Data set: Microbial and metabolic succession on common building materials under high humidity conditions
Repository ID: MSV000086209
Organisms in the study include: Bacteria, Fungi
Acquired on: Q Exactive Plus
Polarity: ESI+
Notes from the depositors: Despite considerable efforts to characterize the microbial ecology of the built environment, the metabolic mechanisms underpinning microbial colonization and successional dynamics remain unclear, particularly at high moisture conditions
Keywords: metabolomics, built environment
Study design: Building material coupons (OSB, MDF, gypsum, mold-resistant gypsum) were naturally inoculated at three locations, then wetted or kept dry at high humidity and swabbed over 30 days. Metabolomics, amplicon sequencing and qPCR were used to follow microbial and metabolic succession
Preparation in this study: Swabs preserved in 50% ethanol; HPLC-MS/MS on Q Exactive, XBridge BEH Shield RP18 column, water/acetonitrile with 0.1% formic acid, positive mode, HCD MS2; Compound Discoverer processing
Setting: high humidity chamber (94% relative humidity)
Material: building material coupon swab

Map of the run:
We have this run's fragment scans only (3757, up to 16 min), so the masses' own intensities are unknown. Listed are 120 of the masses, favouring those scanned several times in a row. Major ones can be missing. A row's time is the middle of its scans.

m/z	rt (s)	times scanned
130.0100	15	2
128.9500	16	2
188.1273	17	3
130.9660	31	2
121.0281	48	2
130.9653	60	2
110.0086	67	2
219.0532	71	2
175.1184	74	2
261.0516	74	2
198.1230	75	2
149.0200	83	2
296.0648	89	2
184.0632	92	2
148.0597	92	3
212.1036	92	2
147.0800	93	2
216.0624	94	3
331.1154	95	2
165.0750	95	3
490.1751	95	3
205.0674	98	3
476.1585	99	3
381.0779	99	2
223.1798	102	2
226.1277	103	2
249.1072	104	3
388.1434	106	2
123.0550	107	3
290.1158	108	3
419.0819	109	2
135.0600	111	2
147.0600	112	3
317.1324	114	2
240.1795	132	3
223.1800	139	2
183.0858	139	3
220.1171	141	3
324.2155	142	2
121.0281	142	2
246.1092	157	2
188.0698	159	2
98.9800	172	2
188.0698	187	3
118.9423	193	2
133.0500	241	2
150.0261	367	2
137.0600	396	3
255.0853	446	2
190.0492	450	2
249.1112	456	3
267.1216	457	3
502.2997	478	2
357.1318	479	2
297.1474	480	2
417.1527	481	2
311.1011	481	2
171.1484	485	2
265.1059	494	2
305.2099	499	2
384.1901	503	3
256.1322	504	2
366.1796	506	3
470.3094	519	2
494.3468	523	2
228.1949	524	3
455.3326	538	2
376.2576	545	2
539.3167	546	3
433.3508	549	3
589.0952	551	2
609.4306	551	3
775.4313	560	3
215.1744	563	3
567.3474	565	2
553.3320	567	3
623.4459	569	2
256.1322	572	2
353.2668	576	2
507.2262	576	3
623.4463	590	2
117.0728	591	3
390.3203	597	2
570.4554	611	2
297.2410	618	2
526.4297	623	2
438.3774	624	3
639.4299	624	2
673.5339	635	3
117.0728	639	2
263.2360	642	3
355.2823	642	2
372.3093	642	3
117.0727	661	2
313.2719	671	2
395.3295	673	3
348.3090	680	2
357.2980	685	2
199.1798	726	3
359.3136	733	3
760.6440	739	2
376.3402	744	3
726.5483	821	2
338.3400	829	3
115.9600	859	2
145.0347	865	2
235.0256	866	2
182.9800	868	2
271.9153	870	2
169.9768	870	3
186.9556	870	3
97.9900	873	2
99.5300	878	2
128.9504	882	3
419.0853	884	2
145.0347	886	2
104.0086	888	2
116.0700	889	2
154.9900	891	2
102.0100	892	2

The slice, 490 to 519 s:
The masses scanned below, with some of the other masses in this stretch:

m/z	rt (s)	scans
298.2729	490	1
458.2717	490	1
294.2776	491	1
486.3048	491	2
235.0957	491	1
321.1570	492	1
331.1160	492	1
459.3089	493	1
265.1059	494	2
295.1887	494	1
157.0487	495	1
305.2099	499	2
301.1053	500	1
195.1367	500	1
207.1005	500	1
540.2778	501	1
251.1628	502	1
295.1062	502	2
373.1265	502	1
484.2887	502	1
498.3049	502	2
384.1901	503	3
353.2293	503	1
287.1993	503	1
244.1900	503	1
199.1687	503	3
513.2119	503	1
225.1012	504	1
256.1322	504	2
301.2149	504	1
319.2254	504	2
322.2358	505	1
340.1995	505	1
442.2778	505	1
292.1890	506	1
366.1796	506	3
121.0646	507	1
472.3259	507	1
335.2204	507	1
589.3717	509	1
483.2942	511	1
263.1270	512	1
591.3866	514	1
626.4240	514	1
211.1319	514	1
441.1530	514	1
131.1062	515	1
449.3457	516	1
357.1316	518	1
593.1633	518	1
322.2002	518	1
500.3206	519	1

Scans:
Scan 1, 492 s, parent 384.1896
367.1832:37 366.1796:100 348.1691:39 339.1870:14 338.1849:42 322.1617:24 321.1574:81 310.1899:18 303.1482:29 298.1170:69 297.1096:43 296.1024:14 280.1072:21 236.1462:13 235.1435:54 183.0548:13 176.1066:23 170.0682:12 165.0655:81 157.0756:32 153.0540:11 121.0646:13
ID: Likely formula C21H25N3O4 ([M+H]+, ion C21H26N3O4+).
Structure candidates for C21H25N3O4 [M+H]+, most likely first:
  C=CC(C)(C)C12Nc3ccccc3C1(O)CC1C(=O)N3CCCC3(O)C(=O)N12 (in silico) (9%)
  CC(C)CC1N2C(=O)C3CCCN3C(=O)C2(O)CC12C(=O)Nc1ccccc12 (8%)
  C=CC(C)(C)C12Nc3ccccc3C1(O)CC1(O)C(=O)N3CCCC3C(=O)N12 (in silico) (4%)
  other (79%)

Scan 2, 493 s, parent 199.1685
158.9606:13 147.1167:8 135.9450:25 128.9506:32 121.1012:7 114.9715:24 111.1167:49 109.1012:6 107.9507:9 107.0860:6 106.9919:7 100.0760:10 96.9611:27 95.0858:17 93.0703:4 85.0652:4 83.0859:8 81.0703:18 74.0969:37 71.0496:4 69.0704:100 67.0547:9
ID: Likely formula C12H22O2 ([M+H]+, ion C12H23O2+).

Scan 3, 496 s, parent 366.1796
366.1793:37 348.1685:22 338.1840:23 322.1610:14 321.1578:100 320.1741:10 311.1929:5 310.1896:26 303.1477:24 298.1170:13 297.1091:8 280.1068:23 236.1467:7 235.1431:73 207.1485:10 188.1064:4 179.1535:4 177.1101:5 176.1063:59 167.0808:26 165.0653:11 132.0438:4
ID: Elutes with scan 1, and together they fit one molecule, C21H25N3O4, as [M+H]+ there and [M+H-H2O]+ here. Without that clue: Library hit: Brevianamide A; C21H23N3O3; [M+H]+; CC1(C)C2CC34CCCN3C(=O)C2(CC12Nc1ccccc1C2=O)NC4=O. Class: Azaspirodecane derivatives.

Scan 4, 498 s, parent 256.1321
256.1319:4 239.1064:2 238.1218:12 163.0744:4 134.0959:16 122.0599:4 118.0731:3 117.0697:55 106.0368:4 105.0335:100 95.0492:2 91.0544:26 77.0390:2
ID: Characteristic ions: 105.0335 benzoyl, 91.0544 benzyl/tropylium. N-Benzoyl-L-phenylalaninol, C16H17NO2, [M+H]+, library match (level 2). SMILES O=C(NC(CO)Cc1ccccc1)c1ccccc1. Belongs to Benzene and substituted derivatives.

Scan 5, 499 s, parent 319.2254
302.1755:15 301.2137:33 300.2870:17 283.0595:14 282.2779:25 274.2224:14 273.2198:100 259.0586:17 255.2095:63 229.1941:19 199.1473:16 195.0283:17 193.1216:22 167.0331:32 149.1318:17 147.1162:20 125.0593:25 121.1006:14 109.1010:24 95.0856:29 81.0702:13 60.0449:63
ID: The ion is C20H31O3+. Likely class: Prenol lipids.
Structure candidates for C20H30O3 [M+H]+, most likely first:
  Isosteviol, CC12CCC3C(CCC4C(C)(C(=O)O)CCCC34C)(CC1=O)C2 (25%)
  Steviol, C=C1CC23CCC4C(C)(C(=O)O)CCCC4(C)C2CCC1(O)C3 (5%)
  other (70%)

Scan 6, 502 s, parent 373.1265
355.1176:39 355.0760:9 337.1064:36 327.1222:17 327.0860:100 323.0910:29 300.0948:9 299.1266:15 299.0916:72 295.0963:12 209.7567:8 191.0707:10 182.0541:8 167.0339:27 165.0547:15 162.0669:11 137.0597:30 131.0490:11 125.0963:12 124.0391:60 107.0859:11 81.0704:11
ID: Neutral losses: H2O to 355.1176, 2 H2O to 337.1064, CH2O2 to 327.1222, C2H6O to 327.0860. Tentative composition C20H21O7+.

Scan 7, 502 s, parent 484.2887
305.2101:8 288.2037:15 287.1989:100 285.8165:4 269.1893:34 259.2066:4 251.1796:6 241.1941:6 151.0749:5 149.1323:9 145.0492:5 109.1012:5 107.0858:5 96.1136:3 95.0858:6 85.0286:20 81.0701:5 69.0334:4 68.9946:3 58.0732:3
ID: Likely formula C25H38O8 ([M+NH4]+, ion C25H42NO8+).

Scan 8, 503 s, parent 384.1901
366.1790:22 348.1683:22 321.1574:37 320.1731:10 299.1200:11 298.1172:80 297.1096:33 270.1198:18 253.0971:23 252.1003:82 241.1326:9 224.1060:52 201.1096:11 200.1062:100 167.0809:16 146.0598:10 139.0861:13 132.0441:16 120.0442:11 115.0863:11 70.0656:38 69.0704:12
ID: Peaks explained: 252.1003 C16H14NO2+, 200.1062 C13H14NO+. Likely formula C21H25N3O4 ([M+H]+, ion C21H26N3O4+).
Structure candidates for C21H25N3O4 [M+H]+, most likely first:
  C=CC(C)(C)C12Nc3ccccc3C1(O)CC1(O)C(=O)N3CCCC3C(=O)N12 (in silico) (6%)
  CC(C)CC1N2C(=O)C3CCCN3C(=O)C2(O)CC12C(=O)Nc1ccccc12 (3%)
  C=CC(C)(C)C1(CC2(O)NC(=O)C3CCCN3C2=O)C(=O)Nc2ccccc21 (in silico) (3%)
  other (88%)

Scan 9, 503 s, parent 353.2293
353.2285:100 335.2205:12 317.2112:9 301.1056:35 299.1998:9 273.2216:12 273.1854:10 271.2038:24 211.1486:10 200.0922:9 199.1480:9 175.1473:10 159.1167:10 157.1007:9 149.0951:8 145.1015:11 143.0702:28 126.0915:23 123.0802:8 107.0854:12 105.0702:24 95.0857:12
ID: Neutral losses: H2O to 335.2205, 3 H2O to 299.1998. By mass alone: 143.0702 C7H11O3+, 126.0915 C7H12NO+, 107.0854 C8H11+, 105.0702 C8H9+, 95.0857 C7H11+.

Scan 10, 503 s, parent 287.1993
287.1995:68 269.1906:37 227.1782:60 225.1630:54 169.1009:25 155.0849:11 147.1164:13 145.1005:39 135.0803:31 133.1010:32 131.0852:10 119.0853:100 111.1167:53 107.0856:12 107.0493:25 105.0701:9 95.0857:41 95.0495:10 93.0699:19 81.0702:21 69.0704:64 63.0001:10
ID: The ion is C19H27O2+.

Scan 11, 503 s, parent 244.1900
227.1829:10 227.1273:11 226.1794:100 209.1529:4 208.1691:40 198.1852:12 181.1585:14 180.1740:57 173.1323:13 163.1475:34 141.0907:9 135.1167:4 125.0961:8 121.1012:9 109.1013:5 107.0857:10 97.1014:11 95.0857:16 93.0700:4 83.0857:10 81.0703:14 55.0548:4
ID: Likely formula C13H25NO3 ([M+H]+, ion C13H26NO3+). Likely class: Fatty Acyls.
Structure candidates for C13H25NO3 [M+H]+, most likely first:
  13-amino-13-oxotridecanoic acid, NC(=O)CCCCCCCCCCCC(=O)O (in silico) (21%)
  other (79%)

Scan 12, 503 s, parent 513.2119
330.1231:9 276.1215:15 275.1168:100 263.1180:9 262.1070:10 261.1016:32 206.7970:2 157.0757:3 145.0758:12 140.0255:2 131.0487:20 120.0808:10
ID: Peaks explained: 275.1168 C18H15N2O+, 263.1180 C17H15N2O+, 261.1016 C17H13N2O+, 145.0758 C9H9N2+, 131.0487 C9H7O+, 120.0808 C8H10N+. Likely formula C29H28N4O5 ([M+H]+, ion C29H29N4O5+). Likely class: Carboxylic acids and derivatives.

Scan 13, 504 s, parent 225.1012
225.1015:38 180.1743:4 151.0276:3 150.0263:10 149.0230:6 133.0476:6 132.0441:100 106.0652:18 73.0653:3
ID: The ion is C14H13N2O+.

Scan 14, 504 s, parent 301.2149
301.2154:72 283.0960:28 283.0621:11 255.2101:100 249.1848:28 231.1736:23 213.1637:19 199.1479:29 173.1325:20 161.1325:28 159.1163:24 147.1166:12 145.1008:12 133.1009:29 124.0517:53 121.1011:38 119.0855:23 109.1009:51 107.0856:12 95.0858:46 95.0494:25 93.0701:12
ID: Assigned product ions: 255.2101 C19H27+, 109.1009 C8H13+, 95.0858 C7H11+. The ion is C20H29O2+.

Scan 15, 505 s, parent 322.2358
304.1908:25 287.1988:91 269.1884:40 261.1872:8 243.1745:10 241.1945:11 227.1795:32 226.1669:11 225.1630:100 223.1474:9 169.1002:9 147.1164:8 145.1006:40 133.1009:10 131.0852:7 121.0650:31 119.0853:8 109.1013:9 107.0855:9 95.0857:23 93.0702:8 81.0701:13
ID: Assigned ions: 287.1988 C19H27O2+, 269.1884 C19H25O+, 227.1795 C17H23+, 225.1630 C17H21+, 145.1006 C11H13+, 121.0650 C8H9O+. Likely formula C19H28O3 ([M+NH4]+, ion C19H32NO3+).
Structure candidates for C19H28O3 [M+NH4]+, most likely first:
  3beta-Hydroxy-5alpha-androstane-7,17-dione, CC12CCC3C(C(=O)CC4CC(O)CCC43C)C1CCC2=O (8%)
  CC1(C)C2=C(CC1O)C1CCC3CC(=O)OCC3(C)C1CC2 (4%)
  CC12CCC3C(CC=C4CC(O)CCC43C)C1CCC(=O)O2 (4%)
  CC12CCC(O)CC1=CCC1C2CCC2(C)C(=O)CC(O)C12 (3%)
  other (81%)

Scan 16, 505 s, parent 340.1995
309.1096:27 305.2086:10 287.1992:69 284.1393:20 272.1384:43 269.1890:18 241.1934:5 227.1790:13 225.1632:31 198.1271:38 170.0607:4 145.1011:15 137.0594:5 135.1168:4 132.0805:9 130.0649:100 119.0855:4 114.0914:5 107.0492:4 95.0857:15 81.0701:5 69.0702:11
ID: Neutral losses: C5H8 to 272.1384. Assigned ions: 272.1384 C15H18N3O2+, 198.1271 C14H16N+, 130.0649 C9H8N+. Likely formula C20H25N3O2 ([M+H]+, ion C20H26N3O2+).

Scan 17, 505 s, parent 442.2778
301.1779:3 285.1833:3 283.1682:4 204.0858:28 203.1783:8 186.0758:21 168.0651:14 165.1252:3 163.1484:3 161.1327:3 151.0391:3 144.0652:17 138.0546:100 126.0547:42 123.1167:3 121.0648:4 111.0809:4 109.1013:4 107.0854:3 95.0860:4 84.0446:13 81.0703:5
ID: Peaks explained: 204.0858 C8H14NO5+, 186.0758 C8H12NO4+, 138.0546 C7H8NO2+, 126.0547 C6H8NO2+. Likely formula C23H39NO7 ([M+H]+, ion C23H40NO7+).

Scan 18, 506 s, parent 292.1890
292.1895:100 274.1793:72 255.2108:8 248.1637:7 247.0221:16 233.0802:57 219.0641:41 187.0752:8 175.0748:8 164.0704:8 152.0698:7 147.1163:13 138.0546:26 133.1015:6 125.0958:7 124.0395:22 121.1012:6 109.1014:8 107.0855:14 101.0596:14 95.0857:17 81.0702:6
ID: The ion is C17H26NO3+.

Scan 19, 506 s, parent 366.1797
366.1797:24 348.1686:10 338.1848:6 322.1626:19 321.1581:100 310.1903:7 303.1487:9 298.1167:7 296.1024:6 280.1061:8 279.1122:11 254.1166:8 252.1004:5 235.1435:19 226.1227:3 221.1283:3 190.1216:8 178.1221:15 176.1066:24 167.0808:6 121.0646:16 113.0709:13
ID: This mass peaks at the same time as that of scan 1, and together they fit one molecule, C21H25N3O4, as [M+H]+ there and [M+H-H2O]+ here. Without that clue: C21H23N3O3, [M+H]+: Brevianamide A or an isomer (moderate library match). CC1(C)C2CC34CCCN3C(=O)C2(CC12Nc1ccccc1C2=O)NC4=O. Belongs to Organoheterocyclic compounds / Azaspirodecane derivatives.

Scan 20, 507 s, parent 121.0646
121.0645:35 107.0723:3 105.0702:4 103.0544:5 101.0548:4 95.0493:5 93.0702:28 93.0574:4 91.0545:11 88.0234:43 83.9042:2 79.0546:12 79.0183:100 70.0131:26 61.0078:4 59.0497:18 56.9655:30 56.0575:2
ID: The ion is C8H9O+. May be an in-source fragment.

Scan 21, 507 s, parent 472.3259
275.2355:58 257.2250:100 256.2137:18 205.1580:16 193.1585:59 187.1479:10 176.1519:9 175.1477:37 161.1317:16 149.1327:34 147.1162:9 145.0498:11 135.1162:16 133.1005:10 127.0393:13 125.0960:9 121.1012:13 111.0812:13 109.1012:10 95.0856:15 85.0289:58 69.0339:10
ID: Fragments: 275.2355 C19H31O+, 257.2250 C19H29+, 193.1585 C13H21O+, 85.0289 C4H5O2+. Likely formula C25H42O7 ([M+NH4]+, ion C25H46NO7+).

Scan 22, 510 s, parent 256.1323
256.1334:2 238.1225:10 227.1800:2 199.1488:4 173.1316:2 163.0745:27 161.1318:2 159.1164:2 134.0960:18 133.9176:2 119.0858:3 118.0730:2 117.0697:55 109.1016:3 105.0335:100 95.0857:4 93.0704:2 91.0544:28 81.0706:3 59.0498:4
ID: Likely formula C16H17NO2 ([M+H]+, ion C16H18NO2+). Likely class: Benzene and substituted derivatives.

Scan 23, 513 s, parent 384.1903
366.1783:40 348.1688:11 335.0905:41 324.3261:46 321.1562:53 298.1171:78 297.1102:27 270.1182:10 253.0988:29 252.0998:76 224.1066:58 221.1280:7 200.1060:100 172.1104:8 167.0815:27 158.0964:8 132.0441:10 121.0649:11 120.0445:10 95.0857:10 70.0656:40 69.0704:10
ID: Assigned product ions: 348.1688 C21H22N3O2+, 298.1171 C16H16N3O3+, 224.1066 C15H14NO+, 200.1060 C13H14NO+, 167.0815 C8H11N2O2+, 70.0656 C4H8N+. Likely formula C21H25N3O4 ([M+H]+, ion C21H26N3O4+).

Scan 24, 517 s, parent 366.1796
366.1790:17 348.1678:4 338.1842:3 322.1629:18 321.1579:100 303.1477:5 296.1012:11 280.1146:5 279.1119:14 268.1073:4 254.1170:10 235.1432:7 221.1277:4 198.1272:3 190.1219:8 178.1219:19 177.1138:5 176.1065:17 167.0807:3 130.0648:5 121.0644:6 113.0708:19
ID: This mass peaks at the same time as that of scan 1, and the two masses fit one molecule, C21H25N3O4, as [M+H]+ there and [M+H-H2O]+ here. So this ion is probably C21H24N3O3+.
Structure candidates for C21H23N3O3 [M+H]+, most likely first:
  Brevianamide C, CC(C)C1CC23CCCN2C(=O)C1(C=C1Nc2ccccc2C1=O)NC3=O (21%)
  Brevianamide D, CC(C)C1CC2(C=C3Nc4ccccc4C3=O)NC(=O)C13CCCN3C2=O (8%)
  Brevianamide A, CC1(C)C2CC34CCCN3C(=O)C2(CC12Nc1ccccc1C2=O)N=C4O (7%)
  other (64%)

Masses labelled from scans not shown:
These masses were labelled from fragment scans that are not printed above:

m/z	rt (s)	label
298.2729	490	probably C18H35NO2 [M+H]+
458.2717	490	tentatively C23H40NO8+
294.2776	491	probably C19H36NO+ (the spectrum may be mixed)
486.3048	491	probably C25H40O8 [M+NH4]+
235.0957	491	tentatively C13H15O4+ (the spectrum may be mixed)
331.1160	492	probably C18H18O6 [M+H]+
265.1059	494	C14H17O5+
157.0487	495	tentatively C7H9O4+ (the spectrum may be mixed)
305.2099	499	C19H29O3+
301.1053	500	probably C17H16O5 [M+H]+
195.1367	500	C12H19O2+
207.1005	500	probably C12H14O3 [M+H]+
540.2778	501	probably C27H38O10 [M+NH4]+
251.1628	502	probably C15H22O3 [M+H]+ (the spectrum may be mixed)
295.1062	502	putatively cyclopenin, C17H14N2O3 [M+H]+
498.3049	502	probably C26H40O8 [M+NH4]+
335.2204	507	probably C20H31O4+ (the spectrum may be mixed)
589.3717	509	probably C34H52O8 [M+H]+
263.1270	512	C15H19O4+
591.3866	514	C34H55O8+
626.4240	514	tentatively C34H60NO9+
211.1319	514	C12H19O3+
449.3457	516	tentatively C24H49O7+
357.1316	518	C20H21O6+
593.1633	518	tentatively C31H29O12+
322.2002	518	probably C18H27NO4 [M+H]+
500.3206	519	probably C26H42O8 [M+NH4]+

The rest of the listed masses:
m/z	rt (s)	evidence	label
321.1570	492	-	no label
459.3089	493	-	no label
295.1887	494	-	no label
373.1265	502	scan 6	tentatively C20H21O7+
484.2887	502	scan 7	probably C25H38O8 [M+NH4]+
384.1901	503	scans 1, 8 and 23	probably C21H25N3O4 [M+H]+
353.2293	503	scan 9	no label
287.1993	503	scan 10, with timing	probably [M+H-H2O]+ of the molecule that gives 322.2358 (C19H28O3)
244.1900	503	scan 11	probably C13H25NO3 [M+H]+
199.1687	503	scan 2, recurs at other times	probably C12H22O2 [M+H]+ (perhaps background, or a peak's tail)
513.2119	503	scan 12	probably C29H28N4O5 [M+H]+
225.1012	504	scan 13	C14H13N2O+
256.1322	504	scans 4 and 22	putatively N-Benzoyl-L-phenylalaninol, C16H17NO2 [M+H]+
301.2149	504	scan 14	C20H29O2+
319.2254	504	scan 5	C20H31O3+
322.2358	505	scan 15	probably C19H28O3 [M+NH4]+
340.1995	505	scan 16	probably C20H25N3O2 [M+H]+
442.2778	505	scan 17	probably C23H39NO7 [M+H]+
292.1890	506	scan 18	C17H26NO3+
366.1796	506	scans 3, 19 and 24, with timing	putatively Brevianamide A, C21H23N3O3 [M+H]+, though it may just be [M+H-H2O]+ of the molecule that gives 384.1901 (C21H25N3O4)
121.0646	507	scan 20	C8H9O+
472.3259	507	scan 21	probably C25H42O7 [M+NH4]+
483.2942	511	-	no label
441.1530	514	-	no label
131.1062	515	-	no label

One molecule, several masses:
- At 505 s, 2 masses probably come from one molecule, C19H28O3: 322.2358 [M+NH4]+ and 287.1993 [M+H-H2O]+.